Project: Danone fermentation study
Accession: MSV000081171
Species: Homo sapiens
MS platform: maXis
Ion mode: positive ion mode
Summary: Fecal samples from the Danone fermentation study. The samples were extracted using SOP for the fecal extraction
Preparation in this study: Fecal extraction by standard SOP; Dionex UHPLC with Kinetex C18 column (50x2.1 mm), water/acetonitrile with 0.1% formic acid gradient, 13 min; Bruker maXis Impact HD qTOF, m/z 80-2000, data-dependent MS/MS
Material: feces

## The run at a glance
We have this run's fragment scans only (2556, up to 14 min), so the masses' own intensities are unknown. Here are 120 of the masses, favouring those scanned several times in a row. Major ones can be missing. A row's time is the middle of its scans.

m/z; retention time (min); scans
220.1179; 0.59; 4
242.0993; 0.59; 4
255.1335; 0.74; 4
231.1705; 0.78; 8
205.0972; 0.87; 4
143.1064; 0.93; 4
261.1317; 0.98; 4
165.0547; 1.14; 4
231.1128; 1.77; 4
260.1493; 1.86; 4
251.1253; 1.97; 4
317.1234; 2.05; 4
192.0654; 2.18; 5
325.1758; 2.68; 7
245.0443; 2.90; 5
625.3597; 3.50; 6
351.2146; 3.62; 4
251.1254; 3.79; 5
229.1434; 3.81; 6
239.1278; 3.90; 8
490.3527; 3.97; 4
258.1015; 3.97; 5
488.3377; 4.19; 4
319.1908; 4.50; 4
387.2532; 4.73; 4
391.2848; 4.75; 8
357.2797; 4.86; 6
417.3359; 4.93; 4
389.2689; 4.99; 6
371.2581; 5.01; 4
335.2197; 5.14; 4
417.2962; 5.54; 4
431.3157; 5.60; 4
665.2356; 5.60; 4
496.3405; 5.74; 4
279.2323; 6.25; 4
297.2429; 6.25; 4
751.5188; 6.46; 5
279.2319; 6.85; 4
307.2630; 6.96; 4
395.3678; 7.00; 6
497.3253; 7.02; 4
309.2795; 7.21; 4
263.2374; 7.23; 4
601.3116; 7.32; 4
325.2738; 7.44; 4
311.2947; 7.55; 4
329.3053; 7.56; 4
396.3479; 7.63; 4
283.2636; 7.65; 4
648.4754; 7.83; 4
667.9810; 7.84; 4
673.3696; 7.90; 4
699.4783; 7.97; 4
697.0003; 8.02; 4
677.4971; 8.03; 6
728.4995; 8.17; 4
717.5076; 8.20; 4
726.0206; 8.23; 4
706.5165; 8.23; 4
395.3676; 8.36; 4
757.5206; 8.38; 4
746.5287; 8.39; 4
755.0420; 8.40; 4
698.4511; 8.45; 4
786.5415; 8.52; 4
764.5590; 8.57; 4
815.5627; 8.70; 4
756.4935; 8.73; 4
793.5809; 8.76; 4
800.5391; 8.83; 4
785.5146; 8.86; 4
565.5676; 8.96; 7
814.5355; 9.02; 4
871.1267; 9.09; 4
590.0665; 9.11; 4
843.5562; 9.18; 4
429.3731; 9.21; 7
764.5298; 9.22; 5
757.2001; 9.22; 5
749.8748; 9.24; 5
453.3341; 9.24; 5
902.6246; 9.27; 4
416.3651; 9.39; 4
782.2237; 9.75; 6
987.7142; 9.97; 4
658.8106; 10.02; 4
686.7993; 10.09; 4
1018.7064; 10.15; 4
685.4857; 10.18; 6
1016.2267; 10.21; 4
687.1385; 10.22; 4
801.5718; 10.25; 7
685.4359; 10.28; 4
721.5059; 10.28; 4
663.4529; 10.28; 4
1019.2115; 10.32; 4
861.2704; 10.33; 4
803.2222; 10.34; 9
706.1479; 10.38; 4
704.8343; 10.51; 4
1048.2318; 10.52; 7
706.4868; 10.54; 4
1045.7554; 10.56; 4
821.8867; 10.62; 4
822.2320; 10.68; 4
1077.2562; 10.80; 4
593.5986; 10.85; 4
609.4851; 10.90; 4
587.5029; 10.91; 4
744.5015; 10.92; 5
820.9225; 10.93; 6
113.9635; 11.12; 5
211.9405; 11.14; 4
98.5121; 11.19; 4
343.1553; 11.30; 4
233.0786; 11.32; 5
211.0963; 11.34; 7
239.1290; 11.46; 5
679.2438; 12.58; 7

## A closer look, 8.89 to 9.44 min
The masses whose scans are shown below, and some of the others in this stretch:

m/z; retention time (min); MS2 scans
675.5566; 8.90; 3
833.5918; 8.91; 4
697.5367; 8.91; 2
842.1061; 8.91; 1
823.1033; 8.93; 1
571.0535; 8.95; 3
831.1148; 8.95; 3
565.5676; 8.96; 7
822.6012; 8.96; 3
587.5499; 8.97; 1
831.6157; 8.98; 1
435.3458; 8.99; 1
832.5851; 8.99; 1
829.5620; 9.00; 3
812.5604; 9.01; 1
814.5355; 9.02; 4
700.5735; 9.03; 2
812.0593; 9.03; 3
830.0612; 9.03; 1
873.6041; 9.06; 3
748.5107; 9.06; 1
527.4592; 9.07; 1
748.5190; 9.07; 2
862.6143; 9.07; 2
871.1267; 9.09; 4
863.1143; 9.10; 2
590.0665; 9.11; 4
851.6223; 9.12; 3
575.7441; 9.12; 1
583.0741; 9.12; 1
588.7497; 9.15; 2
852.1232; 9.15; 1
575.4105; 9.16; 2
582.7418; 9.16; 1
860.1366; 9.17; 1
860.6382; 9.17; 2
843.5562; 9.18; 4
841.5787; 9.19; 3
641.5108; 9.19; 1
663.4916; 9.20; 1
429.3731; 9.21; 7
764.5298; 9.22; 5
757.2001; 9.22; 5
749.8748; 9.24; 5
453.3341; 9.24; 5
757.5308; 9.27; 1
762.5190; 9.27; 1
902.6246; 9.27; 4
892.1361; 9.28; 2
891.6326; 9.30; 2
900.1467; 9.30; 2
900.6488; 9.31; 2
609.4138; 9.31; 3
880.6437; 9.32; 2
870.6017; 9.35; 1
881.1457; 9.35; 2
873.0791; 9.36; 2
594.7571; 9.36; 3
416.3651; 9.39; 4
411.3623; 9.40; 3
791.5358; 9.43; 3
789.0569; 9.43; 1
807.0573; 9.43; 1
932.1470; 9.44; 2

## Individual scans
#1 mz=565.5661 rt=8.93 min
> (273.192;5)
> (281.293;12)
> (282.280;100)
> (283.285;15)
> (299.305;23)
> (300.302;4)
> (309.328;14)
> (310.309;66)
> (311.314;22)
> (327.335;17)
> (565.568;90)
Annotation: [M+H]+ of C36H72N2O2; probably N-[2-(hexadecanoylamino)ethyl]octadecanamide, CCCCCCCCCCCCCCCCCC(=O)NCCNC(=O)CCCCCCCCCCCCCCC or a near isomer. Confidence 0.74. Likely class: Fatty Acyls. This scan alone may not settle the call.
Annotated peaks:
  282.280 = C18H36NO+
  299.305 = C18H39N2O+
  310.309 = C20H40NO+
  327.335 = C20H43N2O+
  565.568 = precursor

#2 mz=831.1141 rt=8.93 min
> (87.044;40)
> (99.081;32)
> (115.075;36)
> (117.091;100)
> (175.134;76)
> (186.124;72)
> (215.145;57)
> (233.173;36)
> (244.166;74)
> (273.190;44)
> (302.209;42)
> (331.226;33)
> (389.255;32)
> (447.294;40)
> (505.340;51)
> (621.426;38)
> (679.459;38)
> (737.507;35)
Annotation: Fragments with one fitting formula: 117.091 C6H13O2+, 87.044 C4H7O2+. Formula: undetermined. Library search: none.

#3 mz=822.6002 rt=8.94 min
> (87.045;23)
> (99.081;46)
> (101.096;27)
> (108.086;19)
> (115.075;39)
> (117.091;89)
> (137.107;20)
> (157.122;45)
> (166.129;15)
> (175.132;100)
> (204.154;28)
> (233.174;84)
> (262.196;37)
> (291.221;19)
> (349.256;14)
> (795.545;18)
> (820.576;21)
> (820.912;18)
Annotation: Fragments with one fitting formula: 157.122 C9H17O2+, 137.107 C8H13N2+, 117.091 C6H13O2+, 101.096 C6H13O+, 99.081 C6H11O+, 87.045 C4H7O2+. Formula: undetermined. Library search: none.

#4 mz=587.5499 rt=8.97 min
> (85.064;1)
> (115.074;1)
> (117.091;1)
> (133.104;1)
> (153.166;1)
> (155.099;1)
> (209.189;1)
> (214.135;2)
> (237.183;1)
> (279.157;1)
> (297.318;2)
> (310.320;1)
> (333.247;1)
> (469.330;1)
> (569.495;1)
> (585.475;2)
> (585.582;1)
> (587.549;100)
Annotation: Elutes with scan 1, and the two masses fit one molecule, C36H72N2O2, as [M+H]+ there and [M+Na]+ here. So this ion is probably C36H72N2NaO2+.

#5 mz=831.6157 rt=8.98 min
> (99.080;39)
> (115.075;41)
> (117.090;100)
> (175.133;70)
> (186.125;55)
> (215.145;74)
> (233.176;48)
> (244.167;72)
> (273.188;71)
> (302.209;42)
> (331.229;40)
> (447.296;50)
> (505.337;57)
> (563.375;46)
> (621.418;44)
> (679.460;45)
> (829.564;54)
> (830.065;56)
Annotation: Formula: undetermined. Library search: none.

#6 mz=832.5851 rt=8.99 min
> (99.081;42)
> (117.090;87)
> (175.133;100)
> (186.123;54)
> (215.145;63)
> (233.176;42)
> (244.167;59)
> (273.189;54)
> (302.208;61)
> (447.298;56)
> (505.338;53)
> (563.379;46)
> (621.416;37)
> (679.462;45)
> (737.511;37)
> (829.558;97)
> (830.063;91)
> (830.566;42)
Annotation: Best ion formula, uncertain: C48H83NO8P+. The call may need more than this one scan.

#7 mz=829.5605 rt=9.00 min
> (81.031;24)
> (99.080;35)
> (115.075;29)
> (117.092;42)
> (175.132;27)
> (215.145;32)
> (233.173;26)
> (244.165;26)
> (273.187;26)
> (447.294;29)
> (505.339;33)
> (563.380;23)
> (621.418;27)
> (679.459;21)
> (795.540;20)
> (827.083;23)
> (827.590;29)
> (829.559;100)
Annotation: Fragments with one fitting formula: 117.092 C6H13O2+, 115.075 C6H11O2+, 99.080 C6H11O+. Formula: undetermined. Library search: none.

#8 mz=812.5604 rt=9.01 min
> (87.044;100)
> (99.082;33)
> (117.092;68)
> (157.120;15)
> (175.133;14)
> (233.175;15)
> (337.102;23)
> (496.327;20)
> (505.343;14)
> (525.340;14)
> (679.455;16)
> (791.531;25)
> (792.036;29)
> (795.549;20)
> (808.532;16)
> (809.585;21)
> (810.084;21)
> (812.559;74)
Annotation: Fragments with one fitting formula: 117.092 C6H13O2+, 87.044 C4H7O2+. Formula: undetermined. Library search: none.

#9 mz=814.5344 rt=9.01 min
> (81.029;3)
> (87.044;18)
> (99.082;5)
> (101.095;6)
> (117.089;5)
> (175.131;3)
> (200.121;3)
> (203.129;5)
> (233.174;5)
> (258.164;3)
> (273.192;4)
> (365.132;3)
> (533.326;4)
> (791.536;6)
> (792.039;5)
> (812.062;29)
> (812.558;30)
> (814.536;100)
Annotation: Fragments with one fitting formula: 87.044 C4H7O2+. Formula: undetermined. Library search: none.

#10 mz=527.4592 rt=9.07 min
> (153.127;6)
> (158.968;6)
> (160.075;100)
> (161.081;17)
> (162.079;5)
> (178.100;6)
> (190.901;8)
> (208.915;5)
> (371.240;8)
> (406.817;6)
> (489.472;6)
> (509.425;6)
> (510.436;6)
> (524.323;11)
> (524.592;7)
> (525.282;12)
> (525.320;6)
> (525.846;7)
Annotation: [M+H]+ of C34H58N2O2; probably N-lignoceroyl-5-hydroxytryptamide, CCCCCCCCCCCCCCCCCCCCCCCC(=O)NCCc1c[nH]c2ccc(O)cc12 or a near isomer. Confidence 0.74. Likely class: Indoles and derivatives.
Chance of each structure for C34H58N2O2 [M+H]+:
  0.45 N-lignoceroyl-5-hydroxytryptamide, CCCCCCCCCCCCCCCCCCCCCCCC(=O)NCCc1c[nH]c2ccc(O)cc12
  0.55 something else
Annotated peaks:
  153.127 = C10H17O+
  160.075 = C10H10NO+

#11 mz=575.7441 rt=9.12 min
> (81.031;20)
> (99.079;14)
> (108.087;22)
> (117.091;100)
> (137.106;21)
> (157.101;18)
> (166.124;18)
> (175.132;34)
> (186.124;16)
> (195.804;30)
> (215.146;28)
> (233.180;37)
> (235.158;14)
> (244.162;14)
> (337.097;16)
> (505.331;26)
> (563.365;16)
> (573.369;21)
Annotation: Fragments with one fitting formula: 157.101 C12H13+, 117.091 C6H13O2+. Formula: undetermined. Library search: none.

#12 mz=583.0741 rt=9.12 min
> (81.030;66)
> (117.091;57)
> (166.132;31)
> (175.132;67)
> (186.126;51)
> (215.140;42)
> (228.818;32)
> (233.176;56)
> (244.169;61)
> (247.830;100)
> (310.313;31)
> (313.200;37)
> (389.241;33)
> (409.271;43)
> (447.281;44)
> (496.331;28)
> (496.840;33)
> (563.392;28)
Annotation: Fragments with one fitting formula: 117.091 C6H13O2+. Formula: undetermined. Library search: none.

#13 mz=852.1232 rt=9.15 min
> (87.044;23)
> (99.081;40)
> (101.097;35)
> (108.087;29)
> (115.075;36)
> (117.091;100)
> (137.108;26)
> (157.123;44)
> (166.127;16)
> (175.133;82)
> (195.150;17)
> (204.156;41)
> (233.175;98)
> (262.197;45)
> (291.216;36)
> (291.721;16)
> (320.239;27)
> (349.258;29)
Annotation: Fragments with one fitting formula: 157.123 C9H17O2+, 137.108 C8H13N2+, 117.091 C6H13O2+, 99.081 C6H11O+, 87.044 C4H7O2+. Formula: undetermined. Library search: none.

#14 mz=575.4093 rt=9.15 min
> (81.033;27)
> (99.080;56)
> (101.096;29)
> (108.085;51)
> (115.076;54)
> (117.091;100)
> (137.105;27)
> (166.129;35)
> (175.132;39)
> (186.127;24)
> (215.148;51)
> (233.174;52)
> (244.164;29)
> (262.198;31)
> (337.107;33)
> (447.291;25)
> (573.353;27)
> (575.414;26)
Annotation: Fragments with one fitting formula: 99.080 C6H11O+, 81.033 C5H5O+. Formula: undetermined. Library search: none.

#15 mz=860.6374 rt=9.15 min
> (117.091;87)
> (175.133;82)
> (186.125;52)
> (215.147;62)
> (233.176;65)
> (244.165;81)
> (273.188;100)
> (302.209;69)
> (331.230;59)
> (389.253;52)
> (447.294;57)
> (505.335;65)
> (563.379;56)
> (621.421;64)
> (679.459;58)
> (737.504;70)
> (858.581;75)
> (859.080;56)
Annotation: Fragments with one fitting formula: 117.091 C6H13O2+. Formula: undetermined. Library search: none.

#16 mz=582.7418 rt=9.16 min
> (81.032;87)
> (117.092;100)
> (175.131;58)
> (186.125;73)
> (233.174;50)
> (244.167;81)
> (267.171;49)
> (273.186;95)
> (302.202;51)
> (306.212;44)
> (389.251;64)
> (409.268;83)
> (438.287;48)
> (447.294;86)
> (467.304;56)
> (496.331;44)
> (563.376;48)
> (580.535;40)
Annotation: Formula: undetermined. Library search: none.

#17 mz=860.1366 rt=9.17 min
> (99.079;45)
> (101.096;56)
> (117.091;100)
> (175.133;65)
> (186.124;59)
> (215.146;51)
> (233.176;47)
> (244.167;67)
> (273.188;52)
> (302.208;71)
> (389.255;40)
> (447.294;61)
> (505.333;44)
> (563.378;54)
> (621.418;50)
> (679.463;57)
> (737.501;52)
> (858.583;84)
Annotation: Fragments with one fitting formula: 117.091 C6H13O2+, 101.096 C6H13O+. Formula: undetermined. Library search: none.

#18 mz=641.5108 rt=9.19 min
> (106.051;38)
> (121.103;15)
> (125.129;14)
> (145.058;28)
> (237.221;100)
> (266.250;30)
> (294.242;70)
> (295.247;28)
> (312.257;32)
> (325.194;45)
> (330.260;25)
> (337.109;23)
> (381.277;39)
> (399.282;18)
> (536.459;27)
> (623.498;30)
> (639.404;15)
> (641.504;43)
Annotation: [M+H]+ of C36H68N2O7; probably NAGlySer 15:0/16:0, CCCCCCCCCCCCCCC(=O)OC(CCCCCCCC)CCCCCCC(=O)NCC(=O)NC(CO)C(=O)O or a near isomer.

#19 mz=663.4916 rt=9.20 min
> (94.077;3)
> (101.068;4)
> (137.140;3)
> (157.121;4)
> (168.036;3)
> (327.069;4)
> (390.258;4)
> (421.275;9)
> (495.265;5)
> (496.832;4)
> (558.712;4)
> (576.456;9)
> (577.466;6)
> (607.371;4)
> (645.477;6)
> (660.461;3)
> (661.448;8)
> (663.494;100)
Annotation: Comes out with scan 18, and together they fit one molecule, C36H68N2O7, as [M+H]+ there and [M+Na]+ here. That would make the ion C36H68N2NaO7+.

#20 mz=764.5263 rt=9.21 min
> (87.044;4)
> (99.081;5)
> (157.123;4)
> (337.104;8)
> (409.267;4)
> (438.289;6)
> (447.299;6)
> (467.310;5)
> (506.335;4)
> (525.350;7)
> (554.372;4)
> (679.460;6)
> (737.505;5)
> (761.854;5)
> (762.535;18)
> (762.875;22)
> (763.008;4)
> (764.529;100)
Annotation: Fragments with one fitting formula: 157.123 C9H17O2+, 99.081 C6H11O+, 87.044 C4H7O2+. Formula: undetermined. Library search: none.

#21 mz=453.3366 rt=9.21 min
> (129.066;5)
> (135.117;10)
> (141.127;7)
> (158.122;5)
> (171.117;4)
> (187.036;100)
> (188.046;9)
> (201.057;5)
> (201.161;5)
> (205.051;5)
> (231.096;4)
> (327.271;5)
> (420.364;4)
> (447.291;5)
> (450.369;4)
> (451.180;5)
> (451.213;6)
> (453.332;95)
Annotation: Fragments with one fitting formula: 135.117 C10H15+, 129.066 C5H9N2O2+. Formula: undetermined. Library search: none.

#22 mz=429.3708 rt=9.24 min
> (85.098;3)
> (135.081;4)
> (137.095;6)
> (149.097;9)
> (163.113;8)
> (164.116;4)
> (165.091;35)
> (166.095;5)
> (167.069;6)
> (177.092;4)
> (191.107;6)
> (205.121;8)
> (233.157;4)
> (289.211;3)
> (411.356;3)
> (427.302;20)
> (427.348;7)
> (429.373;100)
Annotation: Ion formula C29H49O2+; adduct and structure open. This scan alone may not settle the call.

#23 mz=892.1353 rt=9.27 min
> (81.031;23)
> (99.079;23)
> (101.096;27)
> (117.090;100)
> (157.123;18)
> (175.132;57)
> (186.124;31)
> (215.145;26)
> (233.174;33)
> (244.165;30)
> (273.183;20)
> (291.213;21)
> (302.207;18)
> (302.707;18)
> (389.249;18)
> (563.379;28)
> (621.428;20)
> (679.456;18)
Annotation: Fragments with one fitting formula: 157.123 C9H17O2+, 101.096 C6H13O+. Formula: undetermined. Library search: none.

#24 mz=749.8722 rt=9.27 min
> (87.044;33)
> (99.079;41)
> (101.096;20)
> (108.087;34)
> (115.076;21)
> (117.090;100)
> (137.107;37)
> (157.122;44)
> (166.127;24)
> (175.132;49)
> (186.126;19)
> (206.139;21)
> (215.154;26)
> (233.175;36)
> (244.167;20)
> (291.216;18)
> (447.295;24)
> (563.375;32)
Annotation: Fragments with one fitting formula: 137.107 C8H13N2+, 115.076 C6H11O2+, 87.044 C4H7O2+. Formula: undetermined. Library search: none.

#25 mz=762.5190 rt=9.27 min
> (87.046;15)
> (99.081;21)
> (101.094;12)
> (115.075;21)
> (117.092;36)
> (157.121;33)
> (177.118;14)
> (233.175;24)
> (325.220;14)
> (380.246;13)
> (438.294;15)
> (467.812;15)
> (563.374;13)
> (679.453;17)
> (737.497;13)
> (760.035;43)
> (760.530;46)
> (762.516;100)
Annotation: Fragments with one fitting formula: 117.092 C6H13O2+, 115.075 C6H11O2+. Formula: undetermined. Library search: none.

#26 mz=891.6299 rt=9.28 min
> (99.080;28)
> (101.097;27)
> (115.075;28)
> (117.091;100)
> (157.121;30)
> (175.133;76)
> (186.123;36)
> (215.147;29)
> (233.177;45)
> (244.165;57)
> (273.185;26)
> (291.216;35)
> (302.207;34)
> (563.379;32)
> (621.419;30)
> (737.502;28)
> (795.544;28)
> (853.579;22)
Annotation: Fragments with one fitting formula: 101.097 C6H13O+. Formula: undetermined. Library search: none.

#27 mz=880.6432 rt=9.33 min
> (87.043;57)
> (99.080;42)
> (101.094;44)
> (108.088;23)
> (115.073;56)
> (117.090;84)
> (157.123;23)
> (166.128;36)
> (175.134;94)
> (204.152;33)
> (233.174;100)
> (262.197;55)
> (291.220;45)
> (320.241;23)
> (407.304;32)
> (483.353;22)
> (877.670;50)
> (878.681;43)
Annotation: Fragments with one fitting formula: 157.123 C9H17O2+, 99.080 C6H11O+, 87.043 C4H7O2+. Formula: undetermined. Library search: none.

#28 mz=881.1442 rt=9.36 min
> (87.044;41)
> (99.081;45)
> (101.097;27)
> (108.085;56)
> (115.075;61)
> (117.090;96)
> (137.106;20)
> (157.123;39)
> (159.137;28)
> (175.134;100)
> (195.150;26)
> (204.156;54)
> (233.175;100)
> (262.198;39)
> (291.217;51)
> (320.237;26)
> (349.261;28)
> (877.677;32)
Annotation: Fragments with one fitting formula: 157.123 C9H17O2+, 99.081 C6H11O+, 87.044 C4H7O2+. Formula: undetermined. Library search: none.

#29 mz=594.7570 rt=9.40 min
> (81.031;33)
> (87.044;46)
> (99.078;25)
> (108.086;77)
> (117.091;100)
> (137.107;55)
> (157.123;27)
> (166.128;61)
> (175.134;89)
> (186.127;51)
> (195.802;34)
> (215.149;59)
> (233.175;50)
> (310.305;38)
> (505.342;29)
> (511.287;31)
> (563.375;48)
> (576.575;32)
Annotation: Fragments with one fitting formula: 137.107 C8H13N2+, 117.091 C6H13O2+, 87.044 C4H7O2+. Formula: undetermined. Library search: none.

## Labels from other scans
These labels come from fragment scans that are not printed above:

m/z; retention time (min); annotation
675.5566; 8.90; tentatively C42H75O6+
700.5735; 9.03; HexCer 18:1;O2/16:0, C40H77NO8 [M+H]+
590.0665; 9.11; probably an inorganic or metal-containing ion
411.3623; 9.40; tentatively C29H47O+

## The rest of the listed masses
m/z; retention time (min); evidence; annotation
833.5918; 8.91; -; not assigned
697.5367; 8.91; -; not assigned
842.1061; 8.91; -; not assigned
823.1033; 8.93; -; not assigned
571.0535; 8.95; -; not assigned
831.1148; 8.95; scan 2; not assigned
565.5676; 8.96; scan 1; likely N-[2-(hexadecanoylamino)ethyl]octadecanamide or an isomer, C36H72N2O2 [M+H]+, usually a lab contaminant
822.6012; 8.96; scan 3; not assigned
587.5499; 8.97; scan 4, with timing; probably [M+Na]+ of the molecule that gives 565.5676 (likely N-[2-(hexadecanoylamino)ethyl]octadecanamide or an isomer), usually a lab contaminant
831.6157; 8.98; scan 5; not assigned
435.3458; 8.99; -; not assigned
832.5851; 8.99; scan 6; tentatively C48H83NO8P+
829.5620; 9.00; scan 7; not assigned
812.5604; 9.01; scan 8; not assigned
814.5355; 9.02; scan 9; not assigned
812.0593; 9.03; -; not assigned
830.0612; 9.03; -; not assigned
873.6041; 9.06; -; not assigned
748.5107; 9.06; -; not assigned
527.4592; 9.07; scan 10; likely N-lignoceroyl-5-hydroxytryptamide or an isomer, C34H58N2O2 [M+H]+
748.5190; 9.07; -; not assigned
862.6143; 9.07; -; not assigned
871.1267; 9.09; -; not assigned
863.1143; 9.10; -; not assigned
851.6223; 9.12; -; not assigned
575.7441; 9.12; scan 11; not assigned
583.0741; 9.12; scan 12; not assigned
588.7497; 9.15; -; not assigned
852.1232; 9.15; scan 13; not assigned
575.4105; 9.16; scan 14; not assigned
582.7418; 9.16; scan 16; not assigned
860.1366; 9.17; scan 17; not assigned
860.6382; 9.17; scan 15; not assigned
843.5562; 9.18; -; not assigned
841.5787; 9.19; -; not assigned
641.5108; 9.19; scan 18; likely NAGlySer 15:0/16:0 or an isomer, C36H68N2O7 [M+H]+
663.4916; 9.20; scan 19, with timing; probably [M+Na]+ of the molecule that gives 641.5108 (likely NAGlySer 15:0/16:0 or an isomer)
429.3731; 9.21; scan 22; probably C29H49O2+
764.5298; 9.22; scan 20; not assigned
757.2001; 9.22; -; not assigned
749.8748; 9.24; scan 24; not assigned
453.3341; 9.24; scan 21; not assigned
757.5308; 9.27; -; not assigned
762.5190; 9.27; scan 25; not assigned
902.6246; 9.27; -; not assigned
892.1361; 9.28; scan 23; not assigned
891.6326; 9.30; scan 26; not assigned
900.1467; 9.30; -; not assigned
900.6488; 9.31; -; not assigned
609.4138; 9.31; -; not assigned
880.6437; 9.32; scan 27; not assigned
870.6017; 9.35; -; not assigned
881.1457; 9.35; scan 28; not assigned
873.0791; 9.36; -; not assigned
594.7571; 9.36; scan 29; not assigned
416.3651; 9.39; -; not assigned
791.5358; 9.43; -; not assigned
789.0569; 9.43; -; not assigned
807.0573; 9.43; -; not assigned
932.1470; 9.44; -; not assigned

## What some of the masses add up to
- At 8.96 min, 2 masses probably come from one molecule, likely N-[2-(hexadecanoylamino)ethyl]octadecanamide or an isomer (C36H72N2O2), usually a lab contaminant: 565.5676 [M+H]+ and 587.5499 [M+Na]+.
- At 9.19 min, 2 masses probably come from one molecule, likely NAGlySer 15:0/16:0 or an isomer (C36H68N2O7): 641.5108 [M+H]+ and 663.4916 [M+Na]+.